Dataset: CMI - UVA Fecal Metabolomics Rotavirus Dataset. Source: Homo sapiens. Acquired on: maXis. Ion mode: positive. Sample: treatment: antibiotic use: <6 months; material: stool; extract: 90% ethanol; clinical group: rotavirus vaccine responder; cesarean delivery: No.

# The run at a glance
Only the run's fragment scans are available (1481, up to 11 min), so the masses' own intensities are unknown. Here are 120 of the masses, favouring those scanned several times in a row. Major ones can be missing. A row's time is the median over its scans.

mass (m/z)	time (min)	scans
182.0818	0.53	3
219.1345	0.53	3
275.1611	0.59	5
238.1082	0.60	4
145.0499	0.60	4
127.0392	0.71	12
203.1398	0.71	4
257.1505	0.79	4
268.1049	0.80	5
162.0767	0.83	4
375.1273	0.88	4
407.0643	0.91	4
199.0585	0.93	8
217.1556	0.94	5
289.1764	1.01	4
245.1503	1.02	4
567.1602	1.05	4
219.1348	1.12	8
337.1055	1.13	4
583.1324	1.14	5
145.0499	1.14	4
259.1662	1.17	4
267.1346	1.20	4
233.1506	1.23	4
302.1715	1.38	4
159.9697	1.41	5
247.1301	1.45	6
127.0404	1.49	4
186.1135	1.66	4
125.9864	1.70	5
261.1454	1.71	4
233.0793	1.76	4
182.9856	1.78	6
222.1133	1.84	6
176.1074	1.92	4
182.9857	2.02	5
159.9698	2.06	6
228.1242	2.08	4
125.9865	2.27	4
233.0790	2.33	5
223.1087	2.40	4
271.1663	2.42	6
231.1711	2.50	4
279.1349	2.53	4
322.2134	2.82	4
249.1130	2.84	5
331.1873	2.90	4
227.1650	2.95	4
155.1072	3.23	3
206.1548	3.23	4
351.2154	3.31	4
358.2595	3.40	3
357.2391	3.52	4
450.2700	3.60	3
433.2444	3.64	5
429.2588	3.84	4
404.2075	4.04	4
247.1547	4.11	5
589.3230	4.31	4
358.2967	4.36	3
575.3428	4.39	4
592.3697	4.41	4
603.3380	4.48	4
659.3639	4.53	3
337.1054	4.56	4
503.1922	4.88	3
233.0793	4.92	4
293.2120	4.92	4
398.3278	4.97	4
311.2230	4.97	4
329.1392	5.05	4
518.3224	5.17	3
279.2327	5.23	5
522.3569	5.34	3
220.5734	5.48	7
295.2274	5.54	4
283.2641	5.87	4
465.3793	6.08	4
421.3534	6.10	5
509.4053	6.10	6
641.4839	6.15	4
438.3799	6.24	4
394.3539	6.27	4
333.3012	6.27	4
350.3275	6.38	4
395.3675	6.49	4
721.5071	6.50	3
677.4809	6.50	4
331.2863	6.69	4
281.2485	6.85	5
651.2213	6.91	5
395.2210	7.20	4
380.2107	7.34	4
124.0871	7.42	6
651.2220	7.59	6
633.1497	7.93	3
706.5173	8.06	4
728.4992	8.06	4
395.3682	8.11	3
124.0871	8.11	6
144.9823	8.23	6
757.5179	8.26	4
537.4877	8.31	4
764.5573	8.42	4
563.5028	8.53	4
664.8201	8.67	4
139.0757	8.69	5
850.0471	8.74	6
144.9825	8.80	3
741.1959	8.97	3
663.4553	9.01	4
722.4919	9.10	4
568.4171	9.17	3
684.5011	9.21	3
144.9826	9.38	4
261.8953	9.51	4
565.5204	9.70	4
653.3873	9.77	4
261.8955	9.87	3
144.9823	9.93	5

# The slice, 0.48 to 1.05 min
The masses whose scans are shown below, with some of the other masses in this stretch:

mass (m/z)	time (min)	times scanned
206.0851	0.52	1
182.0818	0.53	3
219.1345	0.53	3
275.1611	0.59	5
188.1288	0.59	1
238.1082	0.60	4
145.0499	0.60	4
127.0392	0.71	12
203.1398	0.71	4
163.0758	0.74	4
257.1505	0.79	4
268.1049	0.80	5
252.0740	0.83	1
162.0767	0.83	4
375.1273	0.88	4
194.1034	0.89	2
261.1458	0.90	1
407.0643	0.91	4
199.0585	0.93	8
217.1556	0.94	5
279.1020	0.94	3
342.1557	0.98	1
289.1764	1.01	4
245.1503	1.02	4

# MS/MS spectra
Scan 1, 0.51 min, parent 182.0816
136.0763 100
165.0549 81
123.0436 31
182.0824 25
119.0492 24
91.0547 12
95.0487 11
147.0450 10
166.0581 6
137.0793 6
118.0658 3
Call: Ion formula C9H12NO3+; adduct and structure open.

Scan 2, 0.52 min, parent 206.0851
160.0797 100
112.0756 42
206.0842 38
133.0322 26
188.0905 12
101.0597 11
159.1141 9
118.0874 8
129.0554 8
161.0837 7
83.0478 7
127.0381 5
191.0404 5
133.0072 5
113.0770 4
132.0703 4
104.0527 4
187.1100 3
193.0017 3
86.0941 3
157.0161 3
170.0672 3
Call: Likely formula C8H15NO3S ([M+H]+, ion C8H16NO3S+).
Ranked candidates for C8H15NO3S [M+H]+: 4-methylsulfanyl-2-(2-oxopropylamino)butanoic acid, CSCCC(NCC(C)=O)C(=O)O, p=21%; other, p=79%

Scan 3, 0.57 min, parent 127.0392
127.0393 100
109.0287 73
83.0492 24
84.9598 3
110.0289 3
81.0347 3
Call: Ion formula C6H7O3+; adduct and structure open.

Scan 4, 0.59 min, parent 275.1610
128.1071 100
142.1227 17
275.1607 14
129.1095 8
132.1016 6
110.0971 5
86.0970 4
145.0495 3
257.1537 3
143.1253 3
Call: Likely formula C12H22N2O5 ([M+H]+, ion C12H23N2O5+).

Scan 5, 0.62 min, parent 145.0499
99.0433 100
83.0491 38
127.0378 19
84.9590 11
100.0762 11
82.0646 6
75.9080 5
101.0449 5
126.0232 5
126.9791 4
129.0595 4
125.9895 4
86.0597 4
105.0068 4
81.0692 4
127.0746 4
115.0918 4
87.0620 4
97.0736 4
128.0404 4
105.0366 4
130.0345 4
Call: Ion formula C6H9O4+; adduct and structure open.

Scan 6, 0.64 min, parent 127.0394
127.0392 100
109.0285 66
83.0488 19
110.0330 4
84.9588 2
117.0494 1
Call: Ion formula C6H7O3+; adduct and structure open.

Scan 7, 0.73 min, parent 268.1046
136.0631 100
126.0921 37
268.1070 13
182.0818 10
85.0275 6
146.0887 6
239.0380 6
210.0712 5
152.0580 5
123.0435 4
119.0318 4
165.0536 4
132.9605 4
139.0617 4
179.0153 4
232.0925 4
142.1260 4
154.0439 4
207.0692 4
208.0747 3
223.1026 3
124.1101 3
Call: Tentatively Adenosine, Nc1ncnc2c1ncn2C1OC(CO)C(O)C1O or a related isomer (C10H13N5O4, [M+H]+).
Ranked candidates for C10H13N5O4 [M+H]+: Adenosine, Nc1ncnc2c1ncn2C1OC(CO)C(O)C1O, p=26%; 2-(hydroxymethyl)-5-(2-imino-1H-purin-9-yl)oxolane-3,4-diol, N=c1nc2c(c[nH]1)ncn2C1OC(CO)C(O)C1O, p=5%; 2-(6-aminopurin-9-yl)-5-(hydroxymethyl)oxolane-2,4-diol, Nc1ncnc2c1ncn2C1(O)CC(O)C(CO)O1, p=4%; other, p=65%

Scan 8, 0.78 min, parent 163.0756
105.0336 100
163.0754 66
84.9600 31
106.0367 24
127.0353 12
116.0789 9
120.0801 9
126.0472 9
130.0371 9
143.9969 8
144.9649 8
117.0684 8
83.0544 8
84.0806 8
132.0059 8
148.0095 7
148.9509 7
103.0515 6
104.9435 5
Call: Ion formula C10H11O2+; adduct and structure open. Possibly formed in the source.

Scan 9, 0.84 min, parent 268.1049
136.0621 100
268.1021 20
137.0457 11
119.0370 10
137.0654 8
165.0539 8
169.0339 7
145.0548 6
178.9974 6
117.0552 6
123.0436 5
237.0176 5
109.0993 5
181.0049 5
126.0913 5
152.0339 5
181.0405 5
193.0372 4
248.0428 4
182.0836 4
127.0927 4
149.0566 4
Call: Ion formula C10H14N5O4+; adduct and structure open.
Ranked candidates for C10H13N5O4 [M+H]+: Adenosine, Nc1ncnc2c1ncn2C1OC(CO)C(O)C1O, p=35%; 2-(hydroxymethyl)-5-(2-imino-1H-purin-9-yl)oxolane-3,4-diol, N=c1nc2c(c[nH]1)ncn2C1OC(CO)C(O)C1O, p=4%; other, p=61%

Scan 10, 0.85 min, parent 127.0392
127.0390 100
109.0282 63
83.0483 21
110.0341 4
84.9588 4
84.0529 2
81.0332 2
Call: Ion formula C6H7O3+; adduct and structure open.

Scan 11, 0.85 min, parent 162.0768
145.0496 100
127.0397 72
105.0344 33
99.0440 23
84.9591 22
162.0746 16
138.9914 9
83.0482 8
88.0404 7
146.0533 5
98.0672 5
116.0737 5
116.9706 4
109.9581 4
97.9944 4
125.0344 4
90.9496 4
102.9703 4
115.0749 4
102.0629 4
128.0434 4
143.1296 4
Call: Likely formula C6H8O4 ([M+NH4]+, ion C6H12NO4+).
Ranked candidates for C6H8O4 [M+NH4]+: 1,1-Cyclobutanedicarboxylic acid, O=C(O)C1(C(=O)O)CCC1, p=6%; Lactide, CC1OC(=O)C(C)OC1=O, p=5%; other, p=89%

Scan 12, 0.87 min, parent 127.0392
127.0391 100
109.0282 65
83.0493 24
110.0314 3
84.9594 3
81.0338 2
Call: Ion formula C6H7O3+; adduct and structure open.

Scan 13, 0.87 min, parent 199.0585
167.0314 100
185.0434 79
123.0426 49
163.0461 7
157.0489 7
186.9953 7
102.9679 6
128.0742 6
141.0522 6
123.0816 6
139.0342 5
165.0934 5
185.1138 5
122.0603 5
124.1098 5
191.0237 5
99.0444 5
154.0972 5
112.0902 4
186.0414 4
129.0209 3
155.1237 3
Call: Losses from the precursor: CH4O to 167.0314. Likely formula C7H12O5 ([M+Na]+, ion C7H12NaO5+).

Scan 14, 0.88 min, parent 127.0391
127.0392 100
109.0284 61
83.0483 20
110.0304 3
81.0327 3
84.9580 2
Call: Ion formula C6H7O3+; adduct and structure open.

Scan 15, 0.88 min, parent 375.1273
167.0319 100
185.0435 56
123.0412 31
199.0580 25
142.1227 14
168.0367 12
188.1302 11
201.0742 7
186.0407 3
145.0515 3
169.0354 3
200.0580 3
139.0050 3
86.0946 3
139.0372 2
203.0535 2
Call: Elutes with scan 13, and the two masses fit one molecule, C7H12O5, as [M+Na]+ there and [2M+Na]+ here. Going by this scan only: Formula: undetermined. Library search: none.

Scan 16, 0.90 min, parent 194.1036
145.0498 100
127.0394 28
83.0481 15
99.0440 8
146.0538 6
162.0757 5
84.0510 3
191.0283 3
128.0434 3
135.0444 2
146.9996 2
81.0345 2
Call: Elutes with scan 13, and together they fit one molecule, C7H12O5, as [M+Na]+ there and [M+NH4]+ here. That would make the ion C7H16NO5+.

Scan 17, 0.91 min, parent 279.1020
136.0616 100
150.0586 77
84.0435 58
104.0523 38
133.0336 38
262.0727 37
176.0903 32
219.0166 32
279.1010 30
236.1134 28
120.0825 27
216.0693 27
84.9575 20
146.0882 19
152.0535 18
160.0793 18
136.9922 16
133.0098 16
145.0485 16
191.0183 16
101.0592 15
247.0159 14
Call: Losses from the precursor: C5H7NO3 to 150.0586. Tentatively gamma-Glutamylmethionine, CSCCC(NC(=O)CCC(N)C(=O)O)C(=O)O or a related isomer (C10H18N2O5S, [M+H]+).
Ranked candidates for C10H18N2O5S [M+H]+: gamma-Glutamylmethionine, CSCCC(NC(=O)CCC(N)C(=O)O)C(=O)O, p=43%; CCOC(=O)C(CS)NC(=O)CCC(N)C(=O)O, p=13%; NC(CCC(=O)NC(CCCS)C(=O)O)C(=O)O (in silico), p=3%; other, p=41%

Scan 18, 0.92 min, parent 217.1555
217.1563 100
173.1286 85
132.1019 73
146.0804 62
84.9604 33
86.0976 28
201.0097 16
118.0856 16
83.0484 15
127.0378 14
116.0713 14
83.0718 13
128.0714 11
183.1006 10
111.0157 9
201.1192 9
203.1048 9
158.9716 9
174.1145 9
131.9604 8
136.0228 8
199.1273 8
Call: Best ion formula, uncertain: C10H21N2O3+.

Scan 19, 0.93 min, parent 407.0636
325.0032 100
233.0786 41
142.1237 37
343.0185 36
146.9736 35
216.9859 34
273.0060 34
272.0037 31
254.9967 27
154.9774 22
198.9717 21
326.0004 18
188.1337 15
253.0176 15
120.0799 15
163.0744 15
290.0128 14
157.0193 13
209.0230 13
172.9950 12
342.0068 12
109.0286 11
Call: Fragments with one fitting formula: 142.1237 C8H16NO+, 109.0286 C6H5O2+. Formula: undetermined. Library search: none.

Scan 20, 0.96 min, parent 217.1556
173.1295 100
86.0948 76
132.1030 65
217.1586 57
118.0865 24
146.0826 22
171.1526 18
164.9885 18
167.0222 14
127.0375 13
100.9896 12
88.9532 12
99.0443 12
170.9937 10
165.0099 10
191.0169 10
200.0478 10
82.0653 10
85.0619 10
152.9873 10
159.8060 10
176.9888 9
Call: Fragments with one fitting formula: 118.0865 C5H12NO2+, 99.0443 C5H7O2+, 82.0653 C5H8N+. Formula: undetermined. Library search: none.

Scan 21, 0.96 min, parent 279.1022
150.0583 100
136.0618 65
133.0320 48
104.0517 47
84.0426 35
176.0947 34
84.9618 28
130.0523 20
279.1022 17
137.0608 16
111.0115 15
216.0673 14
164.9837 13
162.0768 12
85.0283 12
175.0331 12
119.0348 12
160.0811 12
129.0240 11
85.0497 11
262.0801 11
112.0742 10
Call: Losses from the precursor: C5H7NO3 to 150.0583. [M+H]+ of C10H18N2O5S; best candidate, uncertain: gamma-Glutamylmethionine, CSCCC(NC(=O)CCC(N)C(=O)O)C(=O)O. Class: Carboxylic acids and derivatives.
Ranked candidates for C10H18N2O5S [M+H]+: gamma-Glutamylmethionine, CSCCC(NC(=O)CCC(N)C(=O)O)C(=O)O, p=52%; other, p=48%

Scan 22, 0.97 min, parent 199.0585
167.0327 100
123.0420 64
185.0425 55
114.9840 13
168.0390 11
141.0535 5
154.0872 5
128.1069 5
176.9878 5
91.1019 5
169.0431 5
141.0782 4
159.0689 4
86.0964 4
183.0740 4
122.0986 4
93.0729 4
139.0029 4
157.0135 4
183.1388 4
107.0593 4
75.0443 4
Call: Losses from the precursor: CH4O to 167.0327. Likely formula C7H12O5 ([M+Na]+, ion C7H12NaO5+). A better scan would help confirm this.

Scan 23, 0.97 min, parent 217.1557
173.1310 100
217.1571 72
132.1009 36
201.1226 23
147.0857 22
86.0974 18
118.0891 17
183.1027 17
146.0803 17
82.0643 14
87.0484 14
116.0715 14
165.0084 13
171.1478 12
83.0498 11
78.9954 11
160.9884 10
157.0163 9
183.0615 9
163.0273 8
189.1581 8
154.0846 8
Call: Fragments with one fitting formula: 116.0715 C5H10NO2+, 86.0974 C5H12N+, 83.0498 C5H7O+. Formula: undetermined. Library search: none.

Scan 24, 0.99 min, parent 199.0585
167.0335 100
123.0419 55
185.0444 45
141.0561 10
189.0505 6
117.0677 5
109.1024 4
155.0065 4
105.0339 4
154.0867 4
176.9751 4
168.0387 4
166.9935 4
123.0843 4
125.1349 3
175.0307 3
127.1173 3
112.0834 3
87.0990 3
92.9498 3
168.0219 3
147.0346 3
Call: Ion formula C7H12NaO5+; adduct and structure open. A better scan would help confirm this. Some main peaks are unassigned, so the spectrum may be mixed.

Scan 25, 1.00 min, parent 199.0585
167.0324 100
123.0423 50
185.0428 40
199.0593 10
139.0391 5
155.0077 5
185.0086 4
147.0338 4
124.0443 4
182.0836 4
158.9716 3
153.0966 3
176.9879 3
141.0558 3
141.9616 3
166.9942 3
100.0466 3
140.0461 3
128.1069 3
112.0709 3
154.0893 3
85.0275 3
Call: Losses from the precursor: CH4O to 167.0324. Best ion formula, uncertain: C7H12NaO5+. A better scan would help confirm this.

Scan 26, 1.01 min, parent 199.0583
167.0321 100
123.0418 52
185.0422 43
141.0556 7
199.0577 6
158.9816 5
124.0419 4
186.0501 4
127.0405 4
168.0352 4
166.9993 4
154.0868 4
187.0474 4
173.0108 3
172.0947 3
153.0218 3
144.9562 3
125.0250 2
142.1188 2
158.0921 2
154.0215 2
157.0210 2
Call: Losses from the precursor: CH4O to 167.0321. Likely formula C7H12O5 ([M+Na]+, ion C7H12NaO5+).

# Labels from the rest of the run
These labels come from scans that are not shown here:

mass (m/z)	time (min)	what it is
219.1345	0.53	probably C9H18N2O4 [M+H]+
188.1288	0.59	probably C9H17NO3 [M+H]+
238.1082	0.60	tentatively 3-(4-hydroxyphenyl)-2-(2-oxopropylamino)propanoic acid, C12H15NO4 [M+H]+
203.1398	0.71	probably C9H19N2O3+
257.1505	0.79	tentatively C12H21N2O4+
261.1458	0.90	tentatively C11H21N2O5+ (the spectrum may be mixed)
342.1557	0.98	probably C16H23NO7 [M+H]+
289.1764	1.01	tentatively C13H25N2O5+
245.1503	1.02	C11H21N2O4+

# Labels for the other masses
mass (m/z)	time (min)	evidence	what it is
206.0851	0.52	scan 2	probably C8H15NO3S [M+H]+
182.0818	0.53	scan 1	C9H12NO3+
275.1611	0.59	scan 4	probably C12H22N2O5 [M+H]+
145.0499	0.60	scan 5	C6H9O4+
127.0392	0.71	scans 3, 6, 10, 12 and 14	C6H7O3+
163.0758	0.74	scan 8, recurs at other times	C10H11O2+ (perhaps background, or a peak's tail)
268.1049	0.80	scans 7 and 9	tentatively Adenosine or an isomer, C10H13N5O4 [M+H]+
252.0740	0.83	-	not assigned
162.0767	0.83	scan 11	probably C6H8O4 [M+NH4]+
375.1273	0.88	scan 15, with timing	probably [2M+Na]+ of the molecule that gives 199.0585 (C7H12O5)
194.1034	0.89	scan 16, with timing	probably [M+NH4]+ of the molecule that gives 199.0585 (C7H12O5)
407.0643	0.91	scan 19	not assigned
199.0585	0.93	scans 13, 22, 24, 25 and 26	probably C7H12O5 [M+Na]+
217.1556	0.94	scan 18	tentatively C10H21N2O3+
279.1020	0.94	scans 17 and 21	tentatively gamma-Glutamylmethionine or an isomer, C10H18N2O5S [M+H]+

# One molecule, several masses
- At 0.93 min, 3 masses probably come from one molecule, C7H12O5: 199.0585 [M+Na]+, 194.1034 [M+NH4]+ and 375.1273 [2M+Na]+.